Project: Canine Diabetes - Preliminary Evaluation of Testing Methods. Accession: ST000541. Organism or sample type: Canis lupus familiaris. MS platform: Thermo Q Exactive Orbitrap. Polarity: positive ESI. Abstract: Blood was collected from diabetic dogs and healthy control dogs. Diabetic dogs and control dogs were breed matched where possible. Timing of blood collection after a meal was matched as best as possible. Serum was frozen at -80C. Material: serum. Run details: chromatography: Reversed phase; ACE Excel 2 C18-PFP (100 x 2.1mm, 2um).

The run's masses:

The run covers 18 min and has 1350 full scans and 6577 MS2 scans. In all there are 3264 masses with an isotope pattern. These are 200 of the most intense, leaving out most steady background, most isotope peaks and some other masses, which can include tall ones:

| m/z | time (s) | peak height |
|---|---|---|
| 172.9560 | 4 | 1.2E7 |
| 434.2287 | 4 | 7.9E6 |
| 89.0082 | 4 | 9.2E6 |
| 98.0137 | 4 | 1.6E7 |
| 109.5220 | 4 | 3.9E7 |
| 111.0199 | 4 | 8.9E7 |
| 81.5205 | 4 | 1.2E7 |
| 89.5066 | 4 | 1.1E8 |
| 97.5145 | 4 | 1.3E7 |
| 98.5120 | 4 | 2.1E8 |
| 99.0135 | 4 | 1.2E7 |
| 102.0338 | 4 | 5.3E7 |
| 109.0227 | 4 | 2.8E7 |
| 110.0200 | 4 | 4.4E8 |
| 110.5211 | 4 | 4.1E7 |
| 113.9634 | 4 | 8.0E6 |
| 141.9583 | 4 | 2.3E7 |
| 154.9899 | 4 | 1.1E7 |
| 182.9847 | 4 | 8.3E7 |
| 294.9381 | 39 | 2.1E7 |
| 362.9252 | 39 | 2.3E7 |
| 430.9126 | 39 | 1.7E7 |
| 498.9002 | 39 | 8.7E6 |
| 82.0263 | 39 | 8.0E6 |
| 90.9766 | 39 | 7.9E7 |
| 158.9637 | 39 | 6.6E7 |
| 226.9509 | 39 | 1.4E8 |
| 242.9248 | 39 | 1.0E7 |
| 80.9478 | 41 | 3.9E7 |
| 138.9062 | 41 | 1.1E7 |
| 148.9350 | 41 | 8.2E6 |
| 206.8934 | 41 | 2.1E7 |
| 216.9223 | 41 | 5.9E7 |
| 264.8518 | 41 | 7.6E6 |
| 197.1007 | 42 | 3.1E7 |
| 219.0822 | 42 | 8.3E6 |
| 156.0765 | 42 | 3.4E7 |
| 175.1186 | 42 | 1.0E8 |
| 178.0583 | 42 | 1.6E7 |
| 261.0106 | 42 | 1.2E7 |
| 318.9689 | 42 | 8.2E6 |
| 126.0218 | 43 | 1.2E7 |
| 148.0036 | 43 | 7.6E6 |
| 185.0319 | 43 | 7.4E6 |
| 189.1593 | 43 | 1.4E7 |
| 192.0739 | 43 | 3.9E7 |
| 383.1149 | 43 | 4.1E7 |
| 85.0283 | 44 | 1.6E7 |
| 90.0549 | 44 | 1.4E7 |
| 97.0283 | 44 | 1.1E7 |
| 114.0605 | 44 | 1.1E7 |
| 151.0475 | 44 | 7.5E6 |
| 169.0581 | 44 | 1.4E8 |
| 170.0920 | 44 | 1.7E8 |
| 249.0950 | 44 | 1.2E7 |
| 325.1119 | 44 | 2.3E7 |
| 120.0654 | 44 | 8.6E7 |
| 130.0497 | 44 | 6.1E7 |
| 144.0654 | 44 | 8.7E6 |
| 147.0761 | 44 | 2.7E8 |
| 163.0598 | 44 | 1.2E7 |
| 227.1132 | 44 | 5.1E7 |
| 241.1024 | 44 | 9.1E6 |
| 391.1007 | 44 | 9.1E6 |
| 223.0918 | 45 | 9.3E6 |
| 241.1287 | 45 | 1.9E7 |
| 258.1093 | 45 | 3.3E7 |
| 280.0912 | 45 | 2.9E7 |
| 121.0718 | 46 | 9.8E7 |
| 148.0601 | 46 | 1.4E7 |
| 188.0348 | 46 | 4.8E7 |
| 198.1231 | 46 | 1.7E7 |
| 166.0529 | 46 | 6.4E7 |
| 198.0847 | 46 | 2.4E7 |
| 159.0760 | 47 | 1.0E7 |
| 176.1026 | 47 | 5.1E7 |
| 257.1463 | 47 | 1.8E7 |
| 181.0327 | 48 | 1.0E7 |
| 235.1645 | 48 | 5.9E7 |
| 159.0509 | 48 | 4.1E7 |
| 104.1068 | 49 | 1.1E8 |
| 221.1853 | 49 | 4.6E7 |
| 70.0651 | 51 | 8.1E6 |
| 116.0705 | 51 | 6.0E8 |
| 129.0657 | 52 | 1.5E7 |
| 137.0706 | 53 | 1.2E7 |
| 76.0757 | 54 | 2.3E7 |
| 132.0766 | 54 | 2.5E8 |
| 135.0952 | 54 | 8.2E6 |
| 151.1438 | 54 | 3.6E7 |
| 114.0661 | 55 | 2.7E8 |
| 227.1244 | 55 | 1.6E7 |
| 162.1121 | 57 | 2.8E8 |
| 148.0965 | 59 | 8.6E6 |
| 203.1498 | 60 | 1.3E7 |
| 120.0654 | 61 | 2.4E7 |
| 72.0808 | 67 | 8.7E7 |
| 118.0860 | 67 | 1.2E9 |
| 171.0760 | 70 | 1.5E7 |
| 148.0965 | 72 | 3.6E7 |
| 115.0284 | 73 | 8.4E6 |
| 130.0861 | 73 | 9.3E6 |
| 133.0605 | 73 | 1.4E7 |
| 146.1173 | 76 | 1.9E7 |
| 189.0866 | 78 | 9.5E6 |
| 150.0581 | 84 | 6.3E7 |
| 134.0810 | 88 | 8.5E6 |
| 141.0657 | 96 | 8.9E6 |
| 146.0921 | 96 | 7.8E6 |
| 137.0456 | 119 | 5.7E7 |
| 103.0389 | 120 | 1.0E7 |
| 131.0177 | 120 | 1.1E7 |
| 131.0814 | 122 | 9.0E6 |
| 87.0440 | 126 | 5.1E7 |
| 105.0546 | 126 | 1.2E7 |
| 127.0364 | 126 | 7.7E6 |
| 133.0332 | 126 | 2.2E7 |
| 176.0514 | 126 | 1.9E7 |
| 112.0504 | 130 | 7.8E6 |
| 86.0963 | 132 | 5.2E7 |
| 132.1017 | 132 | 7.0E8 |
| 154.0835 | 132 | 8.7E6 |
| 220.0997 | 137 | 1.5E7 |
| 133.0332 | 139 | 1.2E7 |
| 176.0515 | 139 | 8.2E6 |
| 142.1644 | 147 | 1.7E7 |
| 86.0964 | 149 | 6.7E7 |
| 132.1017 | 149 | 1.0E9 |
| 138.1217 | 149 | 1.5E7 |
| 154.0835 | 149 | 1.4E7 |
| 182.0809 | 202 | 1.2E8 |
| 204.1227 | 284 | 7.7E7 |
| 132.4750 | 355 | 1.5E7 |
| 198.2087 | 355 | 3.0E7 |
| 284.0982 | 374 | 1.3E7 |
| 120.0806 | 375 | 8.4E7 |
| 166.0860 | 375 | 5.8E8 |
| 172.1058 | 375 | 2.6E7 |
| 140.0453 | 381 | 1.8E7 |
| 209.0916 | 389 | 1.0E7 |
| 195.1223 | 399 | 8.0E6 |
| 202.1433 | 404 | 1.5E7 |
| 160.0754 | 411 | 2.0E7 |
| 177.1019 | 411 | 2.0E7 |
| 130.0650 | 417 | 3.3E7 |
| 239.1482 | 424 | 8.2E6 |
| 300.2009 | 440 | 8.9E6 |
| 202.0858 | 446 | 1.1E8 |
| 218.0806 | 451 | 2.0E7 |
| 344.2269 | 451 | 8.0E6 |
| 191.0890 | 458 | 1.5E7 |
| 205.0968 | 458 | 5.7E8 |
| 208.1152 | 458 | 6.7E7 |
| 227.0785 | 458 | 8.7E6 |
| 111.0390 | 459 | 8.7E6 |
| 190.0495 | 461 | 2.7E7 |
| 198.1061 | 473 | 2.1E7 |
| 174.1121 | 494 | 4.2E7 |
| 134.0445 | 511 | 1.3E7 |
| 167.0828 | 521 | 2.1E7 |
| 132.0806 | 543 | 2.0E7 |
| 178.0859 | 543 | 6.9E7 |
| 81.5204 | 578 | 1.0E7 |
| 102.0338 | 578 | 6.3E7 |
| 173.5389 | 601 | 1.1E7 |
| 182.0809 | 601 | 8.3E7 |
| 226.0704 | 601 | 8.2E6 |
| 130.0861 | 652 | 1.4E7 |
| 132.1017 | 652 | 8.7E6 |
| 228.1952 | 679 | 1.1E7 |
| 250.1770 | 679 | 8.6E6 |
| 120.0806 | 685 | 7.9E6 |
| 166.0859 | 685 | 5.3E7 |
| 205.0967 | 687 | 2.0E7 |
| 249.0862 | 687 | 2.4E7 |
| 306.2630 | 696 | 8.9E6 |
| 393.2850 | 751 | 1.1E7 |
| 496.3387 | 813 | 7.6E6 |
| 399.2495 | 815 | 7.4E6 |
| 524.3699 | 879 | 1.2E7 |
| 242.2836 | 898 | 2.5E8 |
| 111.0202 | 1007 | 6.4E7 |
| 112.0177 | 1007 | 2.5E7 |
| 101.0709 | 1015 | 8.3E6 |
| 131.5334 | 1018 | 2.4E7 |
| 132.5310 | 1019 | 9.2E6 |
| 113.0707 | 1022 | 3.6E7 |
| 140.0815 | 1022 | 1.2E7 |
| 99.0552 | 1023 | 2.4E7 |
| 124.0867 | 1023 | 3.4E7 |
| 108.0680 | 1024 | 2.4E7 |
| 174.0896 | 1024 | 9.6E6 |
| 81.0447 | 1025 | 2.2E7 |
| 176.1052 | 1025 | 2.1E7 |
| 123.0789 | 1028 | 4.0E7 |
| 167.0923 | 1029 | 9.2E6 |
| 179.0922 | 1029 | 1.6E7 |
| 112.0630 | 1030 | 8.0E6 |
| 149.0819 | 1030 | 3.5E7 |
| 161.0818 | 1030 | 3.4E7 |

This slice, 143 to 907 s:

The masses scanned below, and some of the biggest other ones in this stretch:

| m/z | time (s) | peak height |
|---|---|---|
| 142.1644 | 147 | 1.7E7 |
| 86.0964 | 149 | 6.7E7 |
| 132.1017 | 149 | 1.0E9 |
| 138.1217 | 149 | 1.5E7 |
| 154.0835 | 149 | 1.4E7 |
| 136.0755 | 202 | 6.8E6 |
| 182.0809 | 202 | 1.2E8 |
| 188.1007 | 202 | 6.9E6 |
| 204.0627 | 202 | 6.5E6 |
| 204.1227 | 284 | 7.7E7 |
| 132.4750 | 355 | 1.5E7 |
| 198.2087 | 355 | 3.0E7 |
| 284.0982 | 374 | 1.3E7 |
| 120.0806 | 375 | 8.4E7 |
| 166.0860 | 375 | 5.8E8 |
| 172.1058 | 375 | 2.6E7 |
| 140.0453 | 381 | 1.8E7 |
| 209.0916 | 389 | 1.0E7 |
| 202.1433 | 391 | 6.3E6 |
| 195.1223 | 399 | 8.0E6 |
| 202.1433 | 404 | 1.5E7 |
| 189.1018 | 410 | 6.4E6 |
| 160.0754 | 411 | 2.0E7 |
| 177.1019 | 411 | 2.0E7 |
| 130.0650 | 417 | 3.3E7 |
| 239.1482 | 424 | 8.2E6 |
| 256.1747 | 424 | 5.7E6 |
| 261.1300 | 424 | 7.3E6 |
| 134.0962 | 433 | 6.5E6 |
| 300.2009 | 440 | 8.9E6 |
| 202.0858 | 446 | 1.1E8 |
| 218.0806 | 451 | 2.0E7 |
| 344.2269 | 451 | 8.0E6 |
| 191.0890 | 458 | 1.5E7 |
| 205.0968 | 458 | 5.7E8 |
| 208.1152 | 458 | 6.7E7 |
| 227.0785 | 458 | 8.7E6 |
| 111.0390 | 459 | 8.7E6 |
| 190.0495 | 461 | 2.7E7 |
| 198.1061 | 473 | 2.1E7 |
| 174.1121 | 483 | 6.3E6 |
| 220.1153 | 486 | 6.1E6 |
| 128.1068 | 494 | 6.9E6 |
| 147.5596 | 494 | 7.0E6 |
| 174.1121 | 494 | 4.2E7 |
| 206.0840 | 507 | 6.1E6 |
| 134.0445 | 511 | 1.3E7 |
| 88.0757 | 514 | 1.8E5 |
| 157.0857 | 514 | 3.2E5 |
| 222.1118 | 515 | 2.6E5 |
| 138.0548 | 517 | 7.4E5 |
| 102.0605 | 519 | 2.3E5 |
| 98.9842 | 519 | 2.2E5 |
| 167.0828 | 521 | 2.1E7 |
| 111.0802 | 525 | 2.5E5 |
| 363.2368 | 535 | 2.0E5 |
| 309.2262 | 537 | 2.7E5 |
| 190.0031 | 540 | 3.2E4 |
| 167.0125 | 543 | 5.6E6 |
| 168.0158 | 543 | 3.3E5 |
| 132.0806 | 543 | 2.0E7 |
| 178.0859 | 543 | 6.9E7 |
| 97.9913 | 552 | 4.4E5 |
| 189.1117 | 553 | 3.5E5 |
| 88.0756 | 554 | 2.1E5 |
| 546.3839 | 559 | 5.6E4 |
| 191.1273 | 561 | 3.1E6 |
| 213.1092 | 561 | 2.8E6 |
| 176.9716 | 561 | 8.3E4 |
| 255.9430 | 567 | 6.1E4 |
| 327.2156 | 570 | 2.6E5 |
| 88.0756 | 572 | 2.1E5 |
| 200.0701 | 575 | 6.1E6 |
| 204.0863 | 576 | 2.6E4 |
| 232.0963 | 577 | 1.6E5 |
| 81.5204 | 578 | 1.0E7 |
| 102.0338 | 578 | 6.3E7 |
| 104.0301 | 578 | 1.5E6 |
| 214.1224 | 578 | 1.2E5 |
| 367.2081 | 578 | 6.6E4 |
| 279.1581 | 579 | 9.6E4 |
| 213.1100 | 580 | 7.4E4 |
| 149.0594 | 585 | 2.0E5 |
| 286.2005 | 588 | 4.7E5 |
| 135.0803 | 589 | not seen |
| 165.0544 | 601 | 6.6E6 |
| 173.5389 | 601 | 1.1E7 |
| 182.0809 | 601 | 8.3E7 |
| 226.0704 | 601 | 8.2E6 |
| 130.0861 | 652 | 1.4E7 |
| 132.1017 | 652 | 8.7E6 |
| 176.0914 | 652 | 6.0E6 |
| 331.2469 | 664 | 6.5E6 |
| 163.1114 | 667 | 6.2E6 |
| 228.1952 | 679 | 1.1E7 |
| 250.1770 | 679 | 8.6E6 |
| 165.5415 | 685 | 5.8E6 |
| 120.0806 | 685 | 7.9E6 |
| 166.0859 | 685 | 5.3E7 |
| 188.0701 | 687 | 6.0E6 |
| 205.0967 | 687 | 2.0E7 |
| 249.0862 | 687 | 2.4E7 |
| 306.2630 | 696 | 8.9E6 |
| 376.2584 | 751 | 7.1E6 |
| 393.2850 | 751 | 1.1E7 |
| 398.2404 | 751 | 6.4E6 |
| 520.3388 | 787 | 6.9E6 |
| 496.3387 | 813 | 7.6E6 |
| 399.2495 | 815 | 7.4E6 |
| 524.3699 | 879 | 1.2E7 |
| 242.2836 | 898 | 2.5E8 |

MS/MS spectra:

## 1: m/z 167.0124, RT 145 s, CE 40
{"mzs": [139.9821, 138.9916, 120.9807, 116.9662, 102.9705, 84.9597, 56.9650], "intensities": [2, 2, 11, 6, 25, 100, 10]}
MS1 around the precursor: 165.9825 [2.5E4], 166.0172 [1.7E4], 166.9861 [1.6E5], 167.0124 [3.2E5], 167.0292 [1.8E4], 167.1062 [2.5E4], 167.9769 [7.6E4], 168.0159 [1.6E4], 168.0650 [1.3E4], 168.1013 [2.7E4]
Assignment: Likely calcium adduct ion: CaC5H7N2O2+. Confidence 0.75.

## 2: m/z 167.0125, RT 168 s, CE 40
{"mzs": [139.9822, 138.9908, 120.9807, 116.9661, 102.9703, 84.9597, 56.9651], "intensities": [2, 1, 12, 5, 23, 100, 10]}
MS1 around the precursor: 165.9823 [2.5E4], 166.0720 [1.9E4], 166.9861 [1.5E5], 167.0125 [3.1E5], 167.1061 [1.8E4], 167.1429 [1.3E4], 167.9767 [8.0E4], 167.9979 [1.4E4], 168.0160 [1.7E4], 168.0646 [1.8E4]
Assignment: Likely calcium adduct ion: CaC5H7N2O2+. Confidence 0.75.

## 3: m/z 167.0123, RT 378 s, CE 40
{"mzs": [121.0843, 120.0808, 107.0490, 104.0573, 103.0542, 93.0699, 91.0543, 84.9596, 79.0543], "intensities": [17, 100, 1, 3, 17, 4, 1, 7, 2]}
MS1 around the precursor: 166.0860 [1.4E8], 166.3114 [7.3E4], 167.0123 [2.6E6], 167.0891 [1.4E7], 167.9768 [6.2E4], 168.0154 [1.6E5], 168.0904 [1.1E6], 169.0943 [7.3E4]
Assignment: Likely calcium adduct ion: CaC5H7N2O2+. This scan alone may not settle the call. Confidence 0.84. The spectrum may be mixed.

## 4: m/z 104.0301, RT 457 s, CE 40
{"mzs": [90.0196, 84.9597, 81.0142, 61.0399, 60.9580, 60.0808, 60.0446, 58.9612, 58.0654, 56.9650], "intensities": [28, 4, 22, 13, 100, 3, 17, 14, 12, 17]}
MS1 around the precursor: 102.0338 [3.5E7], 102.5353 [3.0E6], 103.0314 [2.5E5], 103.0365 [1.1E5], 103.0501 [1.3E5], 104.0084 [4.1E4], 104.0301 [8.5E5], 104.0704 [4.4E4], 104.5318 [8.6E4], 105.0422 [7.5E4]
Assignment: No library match. No confident formula.

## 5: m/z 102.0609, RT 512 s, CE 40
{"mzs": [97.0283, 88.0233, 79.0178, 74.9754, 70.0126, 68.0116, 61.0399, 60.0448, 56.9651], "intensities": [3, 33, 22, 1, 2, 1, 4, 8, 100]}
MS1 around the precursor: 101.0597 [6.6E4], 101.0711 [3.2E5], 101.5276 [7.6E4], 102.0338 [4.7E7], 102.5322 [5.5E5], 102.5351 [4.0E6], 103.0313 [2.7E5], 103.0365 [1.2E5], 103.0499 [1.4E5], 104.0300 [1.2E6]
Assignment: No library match. No confident formula. The spectrum may be mixed.

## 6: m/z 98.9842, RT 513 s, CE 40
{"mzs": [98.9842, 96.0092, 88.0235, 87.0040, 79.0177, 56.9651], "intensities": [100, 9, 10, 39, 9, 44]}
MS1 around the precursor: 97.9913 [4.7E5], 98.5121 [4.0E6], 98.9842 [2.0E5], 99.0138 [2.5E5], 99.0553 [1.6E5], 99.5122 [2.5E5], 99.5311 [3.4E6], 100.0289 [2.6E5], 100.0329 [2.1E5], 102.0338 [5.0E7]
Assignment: Best ion formula, uncertain: C2H4KO2+. The spectrum may be mixed.

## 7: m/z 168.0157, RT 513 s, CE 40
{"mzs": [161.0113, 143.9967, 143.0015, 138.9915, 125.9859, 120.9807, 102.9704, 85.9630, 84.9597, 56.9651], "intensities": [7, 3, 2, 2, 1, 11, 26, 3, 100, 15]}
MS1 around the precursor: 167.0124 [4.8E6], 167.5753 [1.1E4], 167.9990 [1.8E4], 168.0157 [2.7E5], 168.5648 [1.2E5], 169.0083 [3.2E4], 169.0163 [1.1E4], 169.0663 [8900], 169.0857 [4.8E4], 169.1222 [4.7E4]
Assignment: Likely inorganic or metal-containing ion. Confidence 0.80.

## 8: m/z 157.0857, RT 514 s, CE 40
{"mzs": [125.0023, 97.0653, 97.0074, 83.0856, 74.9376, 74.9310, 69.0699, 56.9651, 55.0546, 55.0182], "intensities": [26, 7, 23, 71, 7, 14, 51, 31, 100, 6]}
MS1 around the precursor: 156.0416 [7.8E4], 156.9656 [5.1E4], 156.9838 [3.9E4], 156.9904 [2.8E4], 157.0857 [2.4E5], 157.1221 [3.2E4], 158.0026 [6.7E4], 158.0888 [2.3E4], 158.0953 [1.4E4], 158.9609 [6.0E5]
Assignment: Composition C8H13O3+; not identified further. Confidence 1.00.
Assigned peaks:
97.0653 C6H9O+ loss of C2H4O2
83.0856 C6H11+ loss of C2H2O3
69.0699 C5H9+ loss of C3H4O3
55.0546 C4H7+
55.0182 C3H3O+

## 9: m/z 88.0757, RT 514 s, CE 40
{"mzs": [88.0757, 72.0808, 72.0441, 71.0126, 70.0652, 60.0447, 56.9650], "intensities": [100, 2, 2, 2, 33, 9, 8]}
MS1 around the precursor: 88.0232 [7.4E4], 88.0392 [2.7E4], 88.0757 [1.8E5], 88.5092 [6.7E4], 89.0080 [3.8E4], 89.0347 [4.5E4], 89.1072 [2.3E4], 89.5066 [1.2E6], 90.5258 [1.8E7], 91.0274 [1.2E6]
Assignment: Likely formula C4H9NO ([M+H]+, ion C4H10NO+). Confidence 0.89. The spectrum may be mixed.
Chance of each structure for C4H9NO [M+H]+:
N-ethylacetamide, CCNC(C)=O (43%)
3-methylazetidin-2-ol, CC1CNC1O (6%)
1-methylazetidin-2-ol, CN1CCC1O (6%)
2-methylazetidin-2-ol, CC1(O)CCN1 (4%)
none of these (41%)
Assigned peaks:
88.0757 precursor
72.0441 C3H6NO+ loss of CH4
70.0652 C4H8N+ loss of H2O
60.0447 C2H6NO+ loss of C2H4

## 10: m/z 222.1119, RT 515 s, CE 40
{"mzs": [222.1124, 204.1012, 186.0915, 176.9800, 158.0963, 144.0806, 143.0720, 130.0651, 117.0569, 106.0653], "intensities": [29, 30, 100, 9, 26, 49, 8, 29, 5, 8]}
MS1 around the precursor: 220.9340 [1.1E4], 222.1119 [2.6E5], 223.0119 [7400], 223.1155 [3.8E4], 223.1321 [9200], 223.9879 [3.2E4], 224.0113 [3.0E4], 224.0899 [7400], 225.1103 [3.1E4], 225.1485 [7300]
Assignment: Likely formula C12H15NO3 ([M+H]+, ion C12H16NO3+). Confidence 0.96.
Assigned peaks:
222.1124 precursor
204.1012 C12H14NO2+ loss of H2O
186.0915 C12H12NO+ loss of 2 H2O
158.0963 C11H12N+ loss of CH2O2 + H2O
144.0806 C10H10N+ loss of C2H6O3
130.0651 C9H8N+ loss of C3H8O3
106.0653 C7H8N+

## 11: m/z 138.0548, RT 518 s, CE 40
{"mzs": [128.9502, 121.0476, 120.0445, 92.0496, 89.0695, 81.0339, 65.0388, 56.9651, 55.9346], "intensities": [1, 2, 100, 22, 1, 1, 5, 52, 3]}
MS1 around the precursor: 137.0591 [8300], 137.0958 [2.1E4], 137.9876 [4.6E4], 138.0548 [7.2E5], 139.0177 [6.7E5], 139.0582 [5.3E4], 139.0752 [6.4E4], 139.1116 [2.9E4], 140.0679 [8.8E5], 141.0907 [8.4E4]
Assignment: Composition C7H8NO2+; not identified further. Confidence 1.00. Likely class: Benzene and substituted derivatives.
Assigned peaks:
120.0445 C7H6NO+ loss of H2O
92.0496 C6H6N+ loss of CH2O2
65.0388 C5H5+ loss of C2H3NO2

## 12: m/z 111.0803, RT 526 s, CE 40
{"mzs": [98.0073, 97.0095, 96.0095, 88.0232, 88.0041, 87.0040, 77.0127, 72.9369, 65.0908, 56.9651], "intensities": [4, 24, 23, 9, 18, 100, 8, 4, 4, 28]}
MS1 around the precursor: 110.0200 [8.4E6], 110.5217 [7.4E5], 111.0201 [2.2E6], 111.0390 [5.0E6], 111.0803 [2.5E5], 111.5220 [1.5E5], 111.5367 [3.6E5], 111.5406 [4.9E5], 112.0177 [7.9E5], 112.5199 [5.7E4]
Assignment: Best ion formula, uncertain: C7H11O+. Possibly formed in the source. Some main peaks are unassigned, so the spectrum may be mixed. The spectrum may be mixed.

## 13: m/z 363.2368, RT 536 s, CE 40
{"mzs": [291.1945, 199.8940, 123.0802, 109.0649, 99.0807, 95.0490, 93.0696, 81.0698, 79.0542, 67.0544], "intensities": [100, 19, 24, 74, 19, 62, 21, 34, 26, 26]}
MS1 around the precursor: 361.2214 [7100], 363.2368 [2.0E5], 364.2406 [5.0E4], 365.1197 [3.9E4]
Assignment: Likely formula C18H34O7 ([M+H]+, ion C18H35O7+). Confidence 0.90.
Assigned peaks:
291.1945 C18H27O3+
123.0802 C8H11O+
109.0649 C7H9O+
99.0807 C6H11O+
95.0490 C6H7O+
93.0696 C7H9+
81.0698 C6H9+
79.0542 C6H7+
67.0544 C5H7+

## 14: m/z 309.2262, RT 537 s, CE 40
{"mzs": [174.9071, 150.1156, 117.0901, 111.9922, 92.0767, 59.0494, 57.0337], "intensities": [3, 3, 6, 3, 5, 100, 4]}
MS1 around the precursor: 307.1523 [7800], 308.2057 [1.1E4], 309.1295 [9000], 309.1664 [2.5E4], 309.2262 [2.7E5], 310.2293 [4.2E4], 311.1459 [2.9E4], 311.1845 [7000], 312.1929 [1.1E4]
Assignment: Likely formula C15H32O6 ([M+H]+, ion C15H33O6+). Confidence 0.99. Likely class: Organooxygen compounds.
Chance of each structure for C15H32O6 [M+H]+:
PPG (5), CC(O)COC(C)COC(C)COC(C)COC(C)CO (28%)
CC(O)COCC(C)OC(C)COCC(C)OC(C)CO (8%)
CC(O)COC(C)COCC(C)OCC(C)OCC(C)O (4%)
OCCCOCCCOCCCOCCCOCCCO (3%)
none of these (57%)
Assigned peaks:
117.0901 C6H13O2+
59.0494 C3H7O+

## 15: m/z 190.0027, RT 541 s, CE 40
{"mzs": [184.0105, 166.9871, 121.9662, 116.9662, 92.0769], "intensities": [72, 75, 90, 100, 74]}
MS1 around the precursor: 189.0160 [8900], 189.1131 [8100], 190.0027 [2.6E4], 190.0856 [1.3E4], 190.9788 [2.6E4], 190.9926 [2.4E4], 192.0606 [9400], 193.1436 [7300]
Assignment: Likely inorganic or metal-containing ion. Confidence 0.65.

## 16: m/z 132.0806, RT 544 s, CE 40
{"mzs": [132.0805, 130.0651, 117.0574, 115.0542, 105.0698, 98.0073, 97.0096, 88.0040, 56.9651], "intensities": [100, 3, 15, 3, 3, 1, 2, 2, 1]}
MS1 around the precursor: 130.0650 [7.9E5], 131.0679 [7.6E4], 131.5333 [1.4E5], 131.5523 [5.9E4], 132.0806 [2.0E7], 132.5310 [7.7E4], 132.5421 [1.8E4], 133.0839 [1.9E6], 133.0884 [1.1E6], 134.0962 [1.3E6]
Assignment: Composition C9H10N+; not identified further. Confidence 1.00. Likely class: Indoles and derivatives.
Assigned peaks:
132.0805 precursor
117.0574 C8H7N+•
115.0542 C9H7+ loss of NH3
105.0698 C8H9+ loss of HCN

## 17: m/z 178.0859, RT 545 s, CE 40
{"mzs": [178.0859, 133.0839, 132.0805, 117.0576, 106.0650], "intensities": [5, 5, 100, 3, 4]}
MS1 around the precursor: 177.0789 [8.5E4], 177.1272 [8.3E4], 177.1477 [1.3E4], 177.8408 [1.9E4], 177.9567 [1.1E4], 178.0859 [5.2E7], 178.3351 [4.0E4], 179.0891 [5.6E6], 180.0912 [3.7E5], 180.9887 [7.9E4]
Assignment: Likely formula C10H11NO2 ([M+H]+, ion C10H12NO2+). Confidence 1.00.
Chance of each structure for C10H11NO2 [M+H]+:
1,2,3,4-tetrahydroquinoline-2-carboxylic acid, O=C(O)C1CCc2ccccc2N1 (44%)
1,2,3,4-tetrahydroquinolin-2-yl formate, O=COC1CCc2ccccc2N1 (4%)
none of these (52%)
Assigned peaks:
178.0859 precursor
132.0805 C9H10N+ loss of CH2O2

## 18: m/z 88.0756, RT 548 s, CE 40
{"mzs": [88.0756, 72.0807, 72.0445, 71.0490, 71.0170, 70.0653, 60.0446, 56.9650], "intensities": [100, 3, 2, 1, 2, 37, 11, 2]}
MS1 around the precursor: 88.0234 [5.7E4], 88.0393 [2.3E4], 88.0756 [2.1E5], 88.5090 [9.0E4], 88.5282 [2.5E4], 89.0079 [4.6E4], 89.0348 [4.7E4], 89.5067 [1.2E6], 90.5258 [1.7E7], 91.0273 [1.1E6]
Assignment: Likely formula C4H9NO ([M+H]+, ion C4H10NO+). Confidence 0.90. The spectrum may be mixed.
Chance of each structure for C4H9NO [M+H]+:
N-ethylacetamide, CCNC(C)=O (43%)
3-methylazetidin-2-ol, CC1CNC1O (6%)
1-methylazetidin-2-ol, CN1CCC1O (6%)
2-methylazetidin-2-ol, CC1(O)CCN1 (4%)
none of these (41%)
Assigned peaks:
88.0756 precursor
72.0445 C3H6NO+ loss of CH4
71.0490 C4H7O+ loss of NH3
70.0653 C4H8N+ loss of H2O
60.0446 C2H6NO+ loss of C2H4

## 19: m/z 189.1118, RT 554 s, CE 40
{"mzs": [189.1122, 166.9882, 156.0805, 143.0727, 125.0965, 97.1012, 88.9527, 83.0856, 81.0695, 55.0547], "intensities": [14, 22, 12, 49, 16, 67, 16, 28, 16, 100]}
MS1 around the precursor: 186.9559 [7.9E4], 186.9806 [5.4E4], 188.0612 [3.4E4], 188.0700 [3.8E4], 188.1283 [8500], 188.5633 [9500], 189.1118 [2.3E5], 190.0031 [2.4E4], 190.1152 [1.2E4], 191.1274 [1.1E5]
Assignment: Likely formula C9H16O4 ([M+H]+, ion C9H17O4+). Confidence 0.98.
Chance of each structure for C9H16O4 [M+H]+:
Azelaic acid, O=C(O)CCCCCCCC(=O)O (15%)
none of these (85%)
Assigned peaks:
189.1122 precursor
125.0965 C8H13O+ loss of CH2O2 + H2O
97.1012 C7H13+ loss of C2H4O4
83.0856 C6H11+
81.0695 C6H9+
55.0547 C4H7+

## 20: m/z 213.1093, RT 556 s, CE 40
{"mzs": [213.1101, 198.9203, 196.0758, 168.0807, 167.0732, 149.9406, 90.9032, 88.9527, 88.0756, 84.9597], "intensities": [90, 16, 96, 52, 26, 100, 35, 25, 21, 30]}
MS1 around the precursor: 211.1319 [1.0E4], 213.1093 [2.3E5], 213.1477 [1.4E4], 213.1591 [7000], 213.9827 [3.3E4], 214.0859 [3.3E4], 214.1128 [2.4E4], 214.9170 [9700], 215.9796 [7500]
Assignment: Composition C9H18NaO4+; not identified further. Another ion of the same compound would help confirm this. Some main peaks are unassigned, so the spectrum may be mixed.

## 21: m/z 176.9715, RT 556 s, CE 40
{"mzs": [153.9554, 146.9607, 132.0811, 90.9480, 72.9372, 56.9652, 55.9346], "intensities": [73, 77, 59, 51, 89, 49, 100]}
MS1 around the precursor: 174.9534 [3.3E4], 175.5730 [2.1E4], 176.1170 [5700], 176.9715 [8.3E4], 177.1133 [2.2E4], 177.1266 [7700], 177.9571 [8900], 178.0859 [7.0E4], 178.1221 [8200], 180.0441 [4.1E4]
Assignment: Likely inorganic or metal-containing ion. Confidence 0.80.

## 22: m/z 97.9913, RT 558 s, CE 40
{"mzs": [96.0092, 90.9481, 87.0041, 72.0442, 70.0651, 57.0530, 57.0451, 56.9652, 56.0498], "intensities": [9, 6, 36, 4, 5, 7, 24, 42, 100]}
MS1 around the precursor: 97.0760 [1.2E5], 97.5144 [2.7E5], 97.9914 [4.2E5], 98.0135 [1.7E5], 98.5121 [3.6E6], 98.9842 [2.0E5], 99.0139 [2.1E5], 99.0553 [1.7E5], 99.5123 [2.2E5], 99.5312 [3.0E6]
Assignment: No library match. No confident formula. The spectrum may be mixed.

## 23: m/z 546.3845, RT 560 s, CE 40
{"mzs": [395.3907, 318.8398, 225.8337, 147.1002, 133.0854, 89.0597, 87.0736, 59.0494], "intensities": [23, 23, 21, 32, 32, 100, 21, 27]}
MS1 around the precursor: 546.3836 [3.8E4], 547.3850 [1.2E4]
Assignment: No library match. No confident formula.

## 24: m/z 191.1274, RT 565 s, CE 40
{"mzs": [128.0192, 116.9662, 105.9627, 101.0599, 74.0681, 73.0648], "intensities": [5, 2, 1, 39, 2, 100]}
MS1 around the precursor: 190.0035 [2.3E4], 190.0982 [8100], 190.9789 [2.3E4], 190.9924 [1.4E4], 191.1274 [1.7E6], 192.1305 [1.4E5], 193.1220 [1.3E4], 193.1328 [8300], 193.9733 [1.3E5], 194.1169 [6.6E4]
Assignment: Likely formula C9H18O4 ([M+H]+, ion C9H19O4+). Confidence 0.97.
Chance of each structure for C9H18O4 [M+H]+:
1-(1-methoxypropan-2-yloxy)propan-2-yl acetate, COCC(C)OCC(C)OC(C)=O (43%)
2-(1-methoxypropan-2-yloxy)propyl acetate, COCC(C)OC(C)COC(C)=O (6%)
2-(2-methoxypropoxy)propyl acetate, COC(C)COC(C)COC(C)=O (4%)
none of these (47%)
Assigned peaks:
101.0599 C5H9O2+ loss of C4H10O2
73.0648 C4H9O+

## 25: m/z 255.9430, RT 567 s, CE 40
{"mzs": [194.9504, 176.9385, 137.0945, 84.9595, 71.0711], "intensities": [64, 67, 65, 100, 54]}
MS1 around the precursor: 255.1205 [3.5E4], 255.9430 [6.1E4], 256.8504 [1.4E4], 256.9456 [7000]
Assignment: Likely inorganic or metal-containing ion. Confidence 0.65.

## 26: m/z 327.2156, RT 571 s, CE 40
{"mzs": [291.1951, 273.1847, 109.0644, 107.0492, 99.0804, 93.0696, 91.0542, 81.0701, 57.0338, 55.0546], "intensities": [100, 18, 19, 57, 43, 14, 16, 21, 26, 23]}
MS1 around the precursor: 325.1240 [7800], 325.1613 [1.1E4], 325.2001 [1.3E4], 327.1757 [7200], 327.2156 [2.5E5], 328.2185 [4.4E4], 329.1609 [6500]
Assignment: Best ion formula, uncertain: C18H31O5+. Another ion of the same compound would help confirm this. Confidence 0.79.
Assigned peaks:
291.1951 C18H27O3+ loss of 2 H2O
273.1847 C18H25O2+ loss of 3 H2O
109.0644 C7H9O+
107.0492 C7H7O+
99.0804 C6H11O+
93.0696 C7H9+
91.0542 C7H7+
81.0701 C6H9+
57.0338 C3H5O+
55.0546 C4H7+

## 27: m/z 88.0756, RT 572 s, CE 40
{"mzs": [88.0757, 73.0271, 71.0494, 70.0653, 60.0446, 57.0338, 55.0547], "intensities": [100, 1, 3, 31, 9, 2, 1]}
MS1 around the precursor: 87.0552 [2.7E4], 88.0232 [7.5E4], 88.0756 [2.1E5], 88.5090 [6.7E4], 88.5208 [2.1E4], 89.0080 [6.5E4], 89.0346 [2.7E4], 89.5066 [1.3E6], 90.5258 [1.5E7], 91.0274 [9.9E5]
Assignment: Likely formula C4H9NO ([M+H]+, ion C4H10NO+). Confidence 0.83.
Chance of each structure for C4H9NO [M+H]+:
3-aminobut-3-en-2-ol, C=C(N)C(C)O (12%)
1-aminobut-3-en-1-ol, C=CCC(N)O (4%)
2-methylazetidin-2-ol, CC1(O)CCN1 (4%)
none of these (80%)
Assigned peaks:
88.0757 precursor
71.0494 C4H7O+ loss of NH3
70.0653 C4H8N+ loss of H2O
60.0446 C2H6NO+ loss of C2H4
57.0338 C3H5O+ loss of CH5N

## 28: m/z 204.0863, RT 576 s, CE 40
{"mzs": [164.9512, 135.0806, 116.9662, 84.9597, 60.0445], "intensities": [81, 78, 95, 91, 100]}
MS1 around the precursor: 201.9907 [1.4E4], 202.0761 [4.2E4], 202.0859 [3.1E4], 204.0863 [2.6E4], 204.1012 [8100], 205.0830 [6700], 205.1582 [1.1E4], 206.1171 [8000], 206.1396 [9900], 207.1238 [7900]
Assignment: Best ion formula, uncertain: C8H14NO5+. Some main peaks are unassigned, so the spectrum may be mixed.

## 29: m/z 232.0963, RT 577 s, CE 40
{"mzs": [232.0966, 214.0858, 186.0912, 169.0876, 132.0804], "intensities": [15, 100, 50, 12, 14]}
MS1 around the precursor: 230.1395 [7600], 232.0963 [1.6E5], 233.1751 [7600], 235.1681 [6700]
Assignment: Composition C13H14NO3+; not identified further. Confidence 0.99.
Assigned peaks:
232.0966 precursor
214.0858 C13H12NO2+ loss of H2O
186.0912 C12H12NO+ loss of CH2O2
169.0876 C12H11N+•
132.0804 C9H10N+

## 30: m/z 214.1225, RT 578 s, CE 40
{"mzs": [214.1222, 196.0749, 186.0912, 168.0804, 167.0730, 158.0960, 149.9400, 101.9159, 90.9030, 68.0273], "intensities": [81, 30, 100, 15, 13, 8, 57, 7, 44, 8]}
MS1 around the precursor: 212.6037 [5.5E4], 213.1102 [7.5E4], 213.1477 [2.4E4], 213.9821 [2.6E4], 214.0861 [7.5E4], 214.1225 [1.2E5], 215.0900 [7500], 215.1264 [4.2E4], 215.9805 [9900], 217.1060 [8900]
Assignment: Composition C14H16NO+; not identified further.

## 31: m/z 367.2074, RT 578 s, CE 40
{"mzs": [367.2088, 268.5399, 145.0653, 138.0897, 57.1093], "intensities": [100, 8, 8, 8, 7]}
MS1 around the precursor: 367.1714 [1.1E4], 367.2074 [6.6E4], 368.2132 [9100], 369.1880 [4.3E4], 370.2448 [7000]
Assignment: Best ion formula, uncertain: C18H32NaO6+. Another ion of the same compound would help confirm this.

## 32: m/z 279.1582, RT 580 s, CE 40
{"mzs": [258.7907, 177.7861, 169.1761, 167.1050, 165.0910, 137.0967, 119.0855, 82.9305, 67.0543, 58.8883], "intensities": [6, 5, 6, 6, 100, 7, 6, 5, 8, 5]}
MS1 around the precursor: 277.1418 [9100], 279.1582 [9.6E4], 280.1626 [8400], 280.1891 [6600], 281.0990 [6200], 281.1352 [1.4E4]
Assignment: Likely formula C16H22O4 ([M+H]+, ion C16H23O4+). Confidence 0.91.
Chance of each structure for C16H22O4 [M+H]+:
alpha-Cehc, Cc1c(C)c2c(c(C)c1O)CCC(C)(CCC(=O)O)O2 (11%)
Cc1c(C)c2c(c(C)c1O)CC(CC(=O)O)C(C)(C)O2 (11%)
CCC1(C(=O)OC)CCc2c(C)c(O)c(C)c(C)c2O1 (4%)
alpha-tocopheronolactone, Cc1c(C)c(O)c(CCC2(C)CCC(=O)O2)c(C)c1O (4%)
CCOC(=O)C1(C)CCc2c(C)c(O)c(C)c(C)c2O1 (3%)
none of these (67%)
Assigned peaks:
165.0910 C10H13O2+
137.0967 C9H13O+
119.0855 C9H11+
67.0543 C5H7+

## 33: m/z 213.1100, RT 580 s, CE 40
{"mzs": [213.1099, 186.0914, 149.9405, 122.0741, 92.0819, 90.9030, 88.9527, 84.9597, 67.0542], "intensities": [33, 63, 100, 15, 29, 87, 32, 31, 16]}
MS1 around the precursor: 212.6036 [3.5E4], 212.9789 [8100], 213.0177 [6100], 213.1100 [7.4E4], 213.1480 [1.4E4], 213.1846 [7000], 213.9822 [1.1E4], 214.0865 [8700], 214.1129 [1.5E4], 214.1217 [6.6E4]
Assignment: Likely inorganic or metal-containing ion. Confidence 0.80.

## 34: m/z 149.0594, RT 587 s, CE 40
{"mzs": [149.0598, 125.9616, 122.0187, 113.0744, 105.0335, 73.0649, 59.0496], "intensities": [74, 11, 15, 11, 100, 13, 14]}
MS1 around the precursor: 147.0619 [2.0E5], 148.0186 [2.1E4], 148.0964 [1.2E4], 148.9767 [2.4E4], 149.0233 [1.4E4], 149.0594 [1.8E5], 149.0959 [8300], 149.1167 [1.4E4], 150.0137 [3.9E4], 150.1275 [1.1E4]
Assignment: Tentatively Cinnamic acid, O=C(O)C=Cc1ccccc1 (C9H8O2, [M+H]+). Confidence 0.56.
Chance of each structure for C9H8O2 [M+H]+:
Cinnamic acid, O=C(O)C=Cc1ccccc1 (56%)
Vinyl benzoate, C=COC(=O)c1ccccc1 (13%)
none of these (31%)
Assigned peaks:
149.0598 precursor
105.0335 C7H5O+ loss of C2H4O

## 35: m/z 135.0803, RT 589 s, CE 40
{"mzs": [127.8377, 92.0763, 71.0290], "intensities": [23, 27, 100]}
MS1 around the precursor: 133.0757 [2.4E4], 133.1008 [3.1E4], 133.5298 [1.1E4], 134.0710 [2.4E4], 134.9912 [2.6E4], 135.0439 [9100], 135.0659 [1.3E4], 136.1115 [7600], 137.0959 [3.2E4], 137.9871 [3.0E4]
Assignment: Best ion formula, uncertain: C9H11O+. Some main peaks are unassigned, so the spectrum may be mixed.

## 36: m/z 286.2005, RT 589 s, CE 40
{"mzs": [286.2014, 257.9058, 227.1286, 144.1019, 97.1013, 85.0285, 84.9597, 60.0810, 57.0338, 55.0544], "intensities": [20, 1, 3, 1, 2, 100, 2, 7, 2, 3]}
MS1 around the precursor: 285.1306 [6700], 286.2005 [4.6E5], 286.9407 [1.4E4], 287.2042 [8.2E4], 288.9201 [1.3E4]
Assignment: Composition C15H28NO4+; not identified further. Confidence 1.00. Likely class: Fatty Acyls.
Assigned peaks:
286.2014 precursor
85.0285 C4H5O2+
60.0810 C3H10N+

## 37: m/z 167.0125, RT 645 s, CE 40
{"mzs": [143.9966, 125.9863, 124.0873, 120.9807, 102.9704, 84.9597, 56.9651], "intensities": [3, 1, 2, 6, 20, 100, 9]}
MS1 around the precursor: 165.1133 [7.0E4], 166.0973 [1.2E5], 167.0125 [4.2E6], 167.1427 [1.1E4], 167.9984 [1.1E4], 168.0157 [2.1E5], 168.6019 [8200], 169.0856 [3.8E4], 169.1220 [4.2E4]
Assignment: Likely inorganic or metal-containing ion. Confidence 0.80.

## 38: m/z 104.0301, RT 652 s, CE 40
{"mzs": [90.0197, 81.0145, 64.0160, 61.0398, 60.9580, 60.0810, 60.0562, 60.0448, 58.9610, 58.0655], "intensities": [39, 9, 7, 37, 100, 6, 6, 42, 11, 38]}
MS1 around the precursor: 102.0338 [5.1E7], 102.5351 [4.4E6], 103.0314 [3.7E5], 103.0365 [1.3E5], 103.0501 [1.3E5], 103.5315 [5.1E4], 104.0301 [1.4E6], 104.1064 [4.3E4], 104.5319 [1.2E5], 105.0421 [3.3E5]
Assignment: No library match. No confident formula.

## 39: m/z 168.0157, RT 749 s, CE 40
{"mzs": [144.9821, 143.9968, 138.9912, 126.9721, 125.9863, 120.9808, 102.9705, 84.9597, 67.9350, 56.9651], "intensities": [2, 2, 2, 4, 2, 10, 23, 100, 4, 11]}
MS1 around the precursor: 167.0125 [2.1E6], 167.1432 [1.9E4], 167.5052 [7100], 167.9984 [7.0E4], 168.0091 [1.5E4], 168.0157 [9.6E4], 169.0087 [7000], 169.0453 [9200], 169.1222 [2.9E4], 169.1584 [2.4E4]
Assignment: Likely inorganic or metal-containing ion. Confidence 0.80.

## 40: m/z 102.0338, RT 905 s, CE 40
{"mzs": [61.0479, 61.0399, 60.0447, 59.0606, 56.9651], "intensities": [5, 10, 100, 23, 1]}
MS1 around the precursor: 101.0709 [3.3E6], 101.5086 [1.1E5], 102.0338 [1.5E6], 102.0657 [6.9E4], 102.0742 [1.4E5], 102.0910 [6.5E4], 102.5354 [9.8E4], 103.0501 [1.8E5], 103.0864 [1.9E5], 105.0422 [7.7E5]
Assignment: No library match. No confident formula.

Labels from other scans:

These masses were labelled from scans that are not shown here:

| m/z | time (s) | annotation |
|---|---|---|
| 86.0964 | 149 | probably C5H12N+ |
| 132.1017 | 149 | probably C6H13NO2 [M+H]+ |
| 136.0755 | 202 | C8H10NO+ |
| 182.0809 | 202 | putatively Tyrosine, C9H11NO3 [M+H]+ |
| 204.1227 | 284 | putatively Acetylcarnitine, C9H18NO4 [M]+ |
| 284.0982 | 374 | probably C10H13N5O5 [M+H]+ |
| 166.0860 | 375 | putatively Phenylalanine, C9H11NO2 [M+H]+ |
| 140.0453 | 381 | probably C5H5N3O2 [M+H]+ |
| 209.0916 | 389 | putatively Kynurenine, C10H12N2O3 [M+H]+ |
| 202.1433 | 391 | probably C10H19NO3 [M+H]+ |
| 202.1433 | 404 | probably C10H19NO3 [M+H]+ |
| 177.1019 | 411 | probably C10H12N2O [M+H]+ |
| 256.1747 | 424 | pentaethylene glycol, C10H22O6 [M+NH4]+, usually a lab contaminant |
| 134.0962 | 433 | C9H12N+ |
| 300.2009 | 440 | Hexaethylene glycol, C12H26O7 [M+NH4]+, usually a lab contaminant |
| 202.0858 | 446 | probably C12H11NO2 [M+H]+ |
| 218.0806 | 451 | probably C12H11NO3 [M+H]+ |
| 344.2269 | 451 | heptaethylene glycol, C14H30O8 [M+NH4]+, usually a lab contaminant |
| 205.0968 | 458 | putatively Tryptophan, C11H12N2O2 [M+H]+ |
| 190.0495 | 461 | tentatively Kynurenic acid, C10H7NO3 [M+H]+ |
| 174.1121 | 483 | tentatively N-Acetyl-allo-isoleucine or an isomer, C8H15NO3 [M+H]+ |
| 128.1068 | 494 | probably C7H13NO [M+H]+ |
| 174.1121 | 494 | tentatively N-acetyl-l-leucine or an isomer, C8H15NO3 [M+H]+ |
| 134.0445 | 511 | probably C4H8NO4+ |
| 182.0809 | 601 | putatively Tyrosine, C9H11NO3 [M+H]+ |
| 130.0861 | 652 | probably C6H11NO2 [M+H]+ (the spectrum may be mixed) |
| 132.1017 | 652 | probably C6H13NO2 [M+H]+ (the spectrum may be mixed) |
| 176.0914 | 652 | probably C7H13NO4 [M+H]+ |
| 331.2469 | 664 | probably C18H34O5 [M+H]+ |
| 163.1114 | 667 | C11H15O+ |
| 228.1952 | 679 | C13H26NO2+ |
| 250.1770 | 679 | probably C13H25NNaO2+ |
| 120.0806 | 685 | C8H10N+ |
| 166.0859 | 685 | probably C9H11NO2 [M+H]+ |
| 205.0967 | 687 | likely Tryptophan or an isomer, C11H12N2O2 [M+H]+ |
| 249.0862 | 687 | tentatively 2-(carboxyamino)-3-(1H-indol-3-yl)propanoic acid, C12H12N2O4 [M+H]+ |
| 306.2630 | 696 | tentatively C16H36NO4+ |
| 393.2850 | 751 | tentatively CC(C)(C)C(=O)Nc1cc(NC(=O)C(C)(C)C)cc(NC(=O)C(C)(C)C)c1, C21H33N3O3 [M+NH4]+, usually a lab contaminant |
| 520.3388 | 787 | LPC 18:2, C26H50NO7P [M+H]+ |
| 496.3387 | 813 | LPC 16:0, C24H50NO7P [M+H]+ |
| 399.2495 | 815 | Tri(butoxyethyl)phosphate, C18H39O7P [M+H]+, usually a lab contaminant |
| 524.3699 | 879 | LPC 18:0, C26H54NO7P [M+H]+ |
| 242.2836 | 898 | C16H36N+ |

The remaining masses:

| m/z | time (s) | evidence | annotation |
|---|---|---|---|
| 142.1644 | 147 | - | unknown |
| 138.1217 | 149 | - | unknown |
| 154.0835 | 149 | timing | probably [M+Na]+ of the molecule that gives 132.1017 (C6H13NO2) |
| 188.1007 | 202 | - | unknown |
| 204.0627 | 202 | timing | probably [M+Na]+ of the molecule that gives 182.0809 (putatively Tyrosine) |
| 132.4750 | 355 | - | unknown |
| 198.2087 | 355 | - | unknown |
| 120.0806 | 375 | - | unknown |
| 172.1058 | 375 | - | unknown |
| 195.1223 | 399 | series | probably an ethoxylated polymer, in a series with steps of C2H4O |
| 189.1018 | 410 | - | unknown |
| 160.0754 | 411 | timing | probably [M+H-NH3]+ of the molecule that gives 177.1019 (C10H12N2O) |
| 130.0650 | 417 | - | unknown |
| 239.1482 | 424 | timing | probably [M+H]+ of the molecule that gives 256.1747 (pentaethylene glycol), usually a lab contaminant |
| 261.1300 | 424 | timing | probably [M+Na]+ of the molecule that gives 256.1747 (pentaethylene glycol), usually a lab contaminant |
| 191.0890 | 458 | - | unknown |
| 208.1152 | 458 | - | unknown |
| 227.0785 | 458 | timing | probably [M+Na]+ of the molecule that gives 205.0968 (putatively Tryptophan) |
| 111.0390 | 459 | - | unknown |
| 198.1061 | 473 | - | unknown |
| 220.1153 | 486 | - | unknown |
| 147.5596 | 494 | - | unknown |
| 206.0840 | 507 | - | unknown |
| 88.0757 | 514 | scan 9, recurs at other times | probably C4H9NO [M+H]+ (the spectrum may be mixed) (perhaps background, or a peak's tail) |
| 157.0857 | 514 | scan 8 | C8H13O3+ |
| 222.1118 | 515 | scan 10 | probably C12H15NO3 [M+H]+ |
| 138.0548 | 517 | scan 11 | C7H8NO2+ |
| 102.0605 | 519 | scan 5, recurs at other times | unknown (perhaps background, or a peak's tail) |
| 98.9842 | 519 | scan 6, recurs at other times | tentatively C2H4KO2+ (the spectrum may be mixed) (perhaps background, or a peak's tail) |
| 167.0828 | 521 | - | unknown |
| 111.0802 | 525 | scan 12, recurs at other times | tentatively C7H11O+ (the spectrum may be mixed) (perhaps background, or a peak's tail) |
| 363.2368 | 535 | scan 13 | probably C18H34O7 [M+H]+ |
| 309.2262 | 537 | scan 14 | probably C15H32O6 [M+H]+ |
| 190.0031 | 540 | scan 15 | probably an inorganic or metal-containing ion |
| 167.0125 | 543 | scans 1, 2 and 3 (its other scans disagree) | probably a calcium adduct ion |
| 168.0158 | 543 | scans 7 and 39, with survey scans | probably an isotope peak of 167.0125 |
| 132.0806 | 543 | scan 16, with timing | C9H10N+, probably an in-source fragment of the molecule that gives 178.0859 (C10H11NO2) |
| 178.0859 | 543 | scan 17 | probably C10H11NO2 [M+H]+ |
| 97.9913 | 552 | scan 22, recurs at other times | unknown (perhaps background, or a peak's tail) |
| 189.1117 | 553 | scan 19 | probably C9H16O4 [M+H]+ |
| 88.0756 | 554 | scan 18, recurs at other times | probably C4H9NO [M+H]+ (the spectrum may be mixed) (perhaps background, or a peak's tail) |
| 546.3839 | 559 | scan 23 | unknown |
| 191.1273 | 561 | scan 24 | probably C9H18O4 [M+H]+ |
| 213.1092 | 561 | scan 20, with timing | probably [M+Na]+ of the molecule that gives 191.1273 (C9H18O4) |
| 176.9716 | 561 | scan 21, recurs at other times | probably an inorganic or metal-containing ion (perhaps background, or a peak's tail) |
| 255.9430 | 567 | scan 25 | probably an inorganic or metal-containing ion |
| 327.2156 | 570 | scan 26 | tentatively C18H31O5+ |
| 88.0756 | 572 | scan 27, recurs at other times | probably C4H9NO [M+H]+ (perhaps background, or a peak's tail) |
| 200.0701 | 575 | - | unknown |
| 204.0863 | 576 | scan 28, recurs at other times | tentatively C8H14NO5+ (the spectrum may be mixed) (perhaps background, or a peak's tail) |
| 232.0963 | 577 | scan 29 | C13H14NO3+ |
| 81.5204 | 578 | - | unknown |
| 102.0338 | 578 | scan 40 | unknown |
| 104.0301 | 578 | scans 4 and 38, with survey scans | probably an isotope peak of 102.0338 |
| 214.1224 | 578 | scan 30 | probably C14H16NO+ |
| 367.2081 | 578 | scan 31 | tentatively C18H32NaO6+ |
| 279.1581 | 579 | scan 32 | probably C16H22O4 [M+H]+ |
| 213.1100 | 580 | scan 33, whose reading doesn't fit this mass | unknown |
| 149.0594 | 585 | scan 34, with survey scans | probably an isotope peak of 147.0620, and not the ion that its scan alone suggests |
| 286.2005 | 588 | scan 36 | C15H28NO4+ |
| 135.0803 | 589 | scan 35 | tentatively C9H11O+ (the spectrum may be mixed) (not in the survey scan, so doubtful) |
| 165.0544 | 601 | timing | probably [M+H-NH3]+ of the molecule that gives 182.0809 (putatively Tyrosine) |
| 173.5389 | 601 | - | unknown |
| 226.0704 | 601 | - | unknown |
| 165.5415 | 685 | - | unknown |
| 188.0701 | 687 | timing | probably [M+H-NH3]+ of the molecule that gives 205.0967 (likely Tryptophan or an isomer) |
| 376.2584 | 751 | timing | probably [M+H]+ of the molecule that gives 393.2850 (C21H33N3O3), usually a lab contaminant |
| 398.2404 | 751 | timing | probably [M+Na]+ of the molecule that gives 393.2850 (C21H33N3O3), usually a lab contaminant |

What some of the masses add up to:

- At 149 s, 2 masses probably come from one molecule, C6H13NO2: 132.1017 [M+H]+ and 154.0835 [M+Na]+.
- At 202 s, 2 masses probably come from one molecule, putatively Tyrosine (C9H11NO3): 182.0809 [M+H]+ and 204.0627 [M+Na]+.
- At 411 s, 2 masses probably come from one molecule, C10H12N2O: 177.1019 [M+H]+ and 160.0754 [M+H-NH3]+.
- At 424 s, 3 masses probably come from one molecule, pentaethylene glycol (C10H22O6), usually a lab contaminant: 256.1747 [M+NH4]+, 239.1482 [M+H]+ and 261.1300 [M+Na]+.
- At 458 s, 2 masses probably come from one molecule, putatively Tryptophan (C11H12N2O2): 205.0968 [M+H]+ and 227.0785 [M+Na]+.
- At 543 s, 2 masses probably come from one molecule, C10H11NO2: 178.0859 [M+H]+ and 132.0806 fragment.
- At 561 s, 2 masses probably come from one molecule, C9H18O4: 191.1273 [M+H]+ and 213.1092 [M+Na]+.
- At 601 s, 2 masses probably come from one molecule, putatively Tyrosine (C9H11NO3): 182.0809 [M+H]+ and 165.0544 [M+H-NH3]+.
- At 687 s, 2 masses probably come from one molecule, likely Tryptophan or an isomer (C11H12N2O2): 205.0967 [M+H]+ and 188.0701 [M+H-NH3]+.
- At 751 s, 3 masses probably come from one molecule, tentatively CC(C)(C)C(=O)Nc1cc(NC(=O)C(C)(C)C)cc(NC(=O)C(C)(C)C)c1 (C21H33N3O3), usually a lab contaminant: 393.2850 [M+NH4]+, 376.2584 [M+H]+ and 398.2404 [M+Na]+.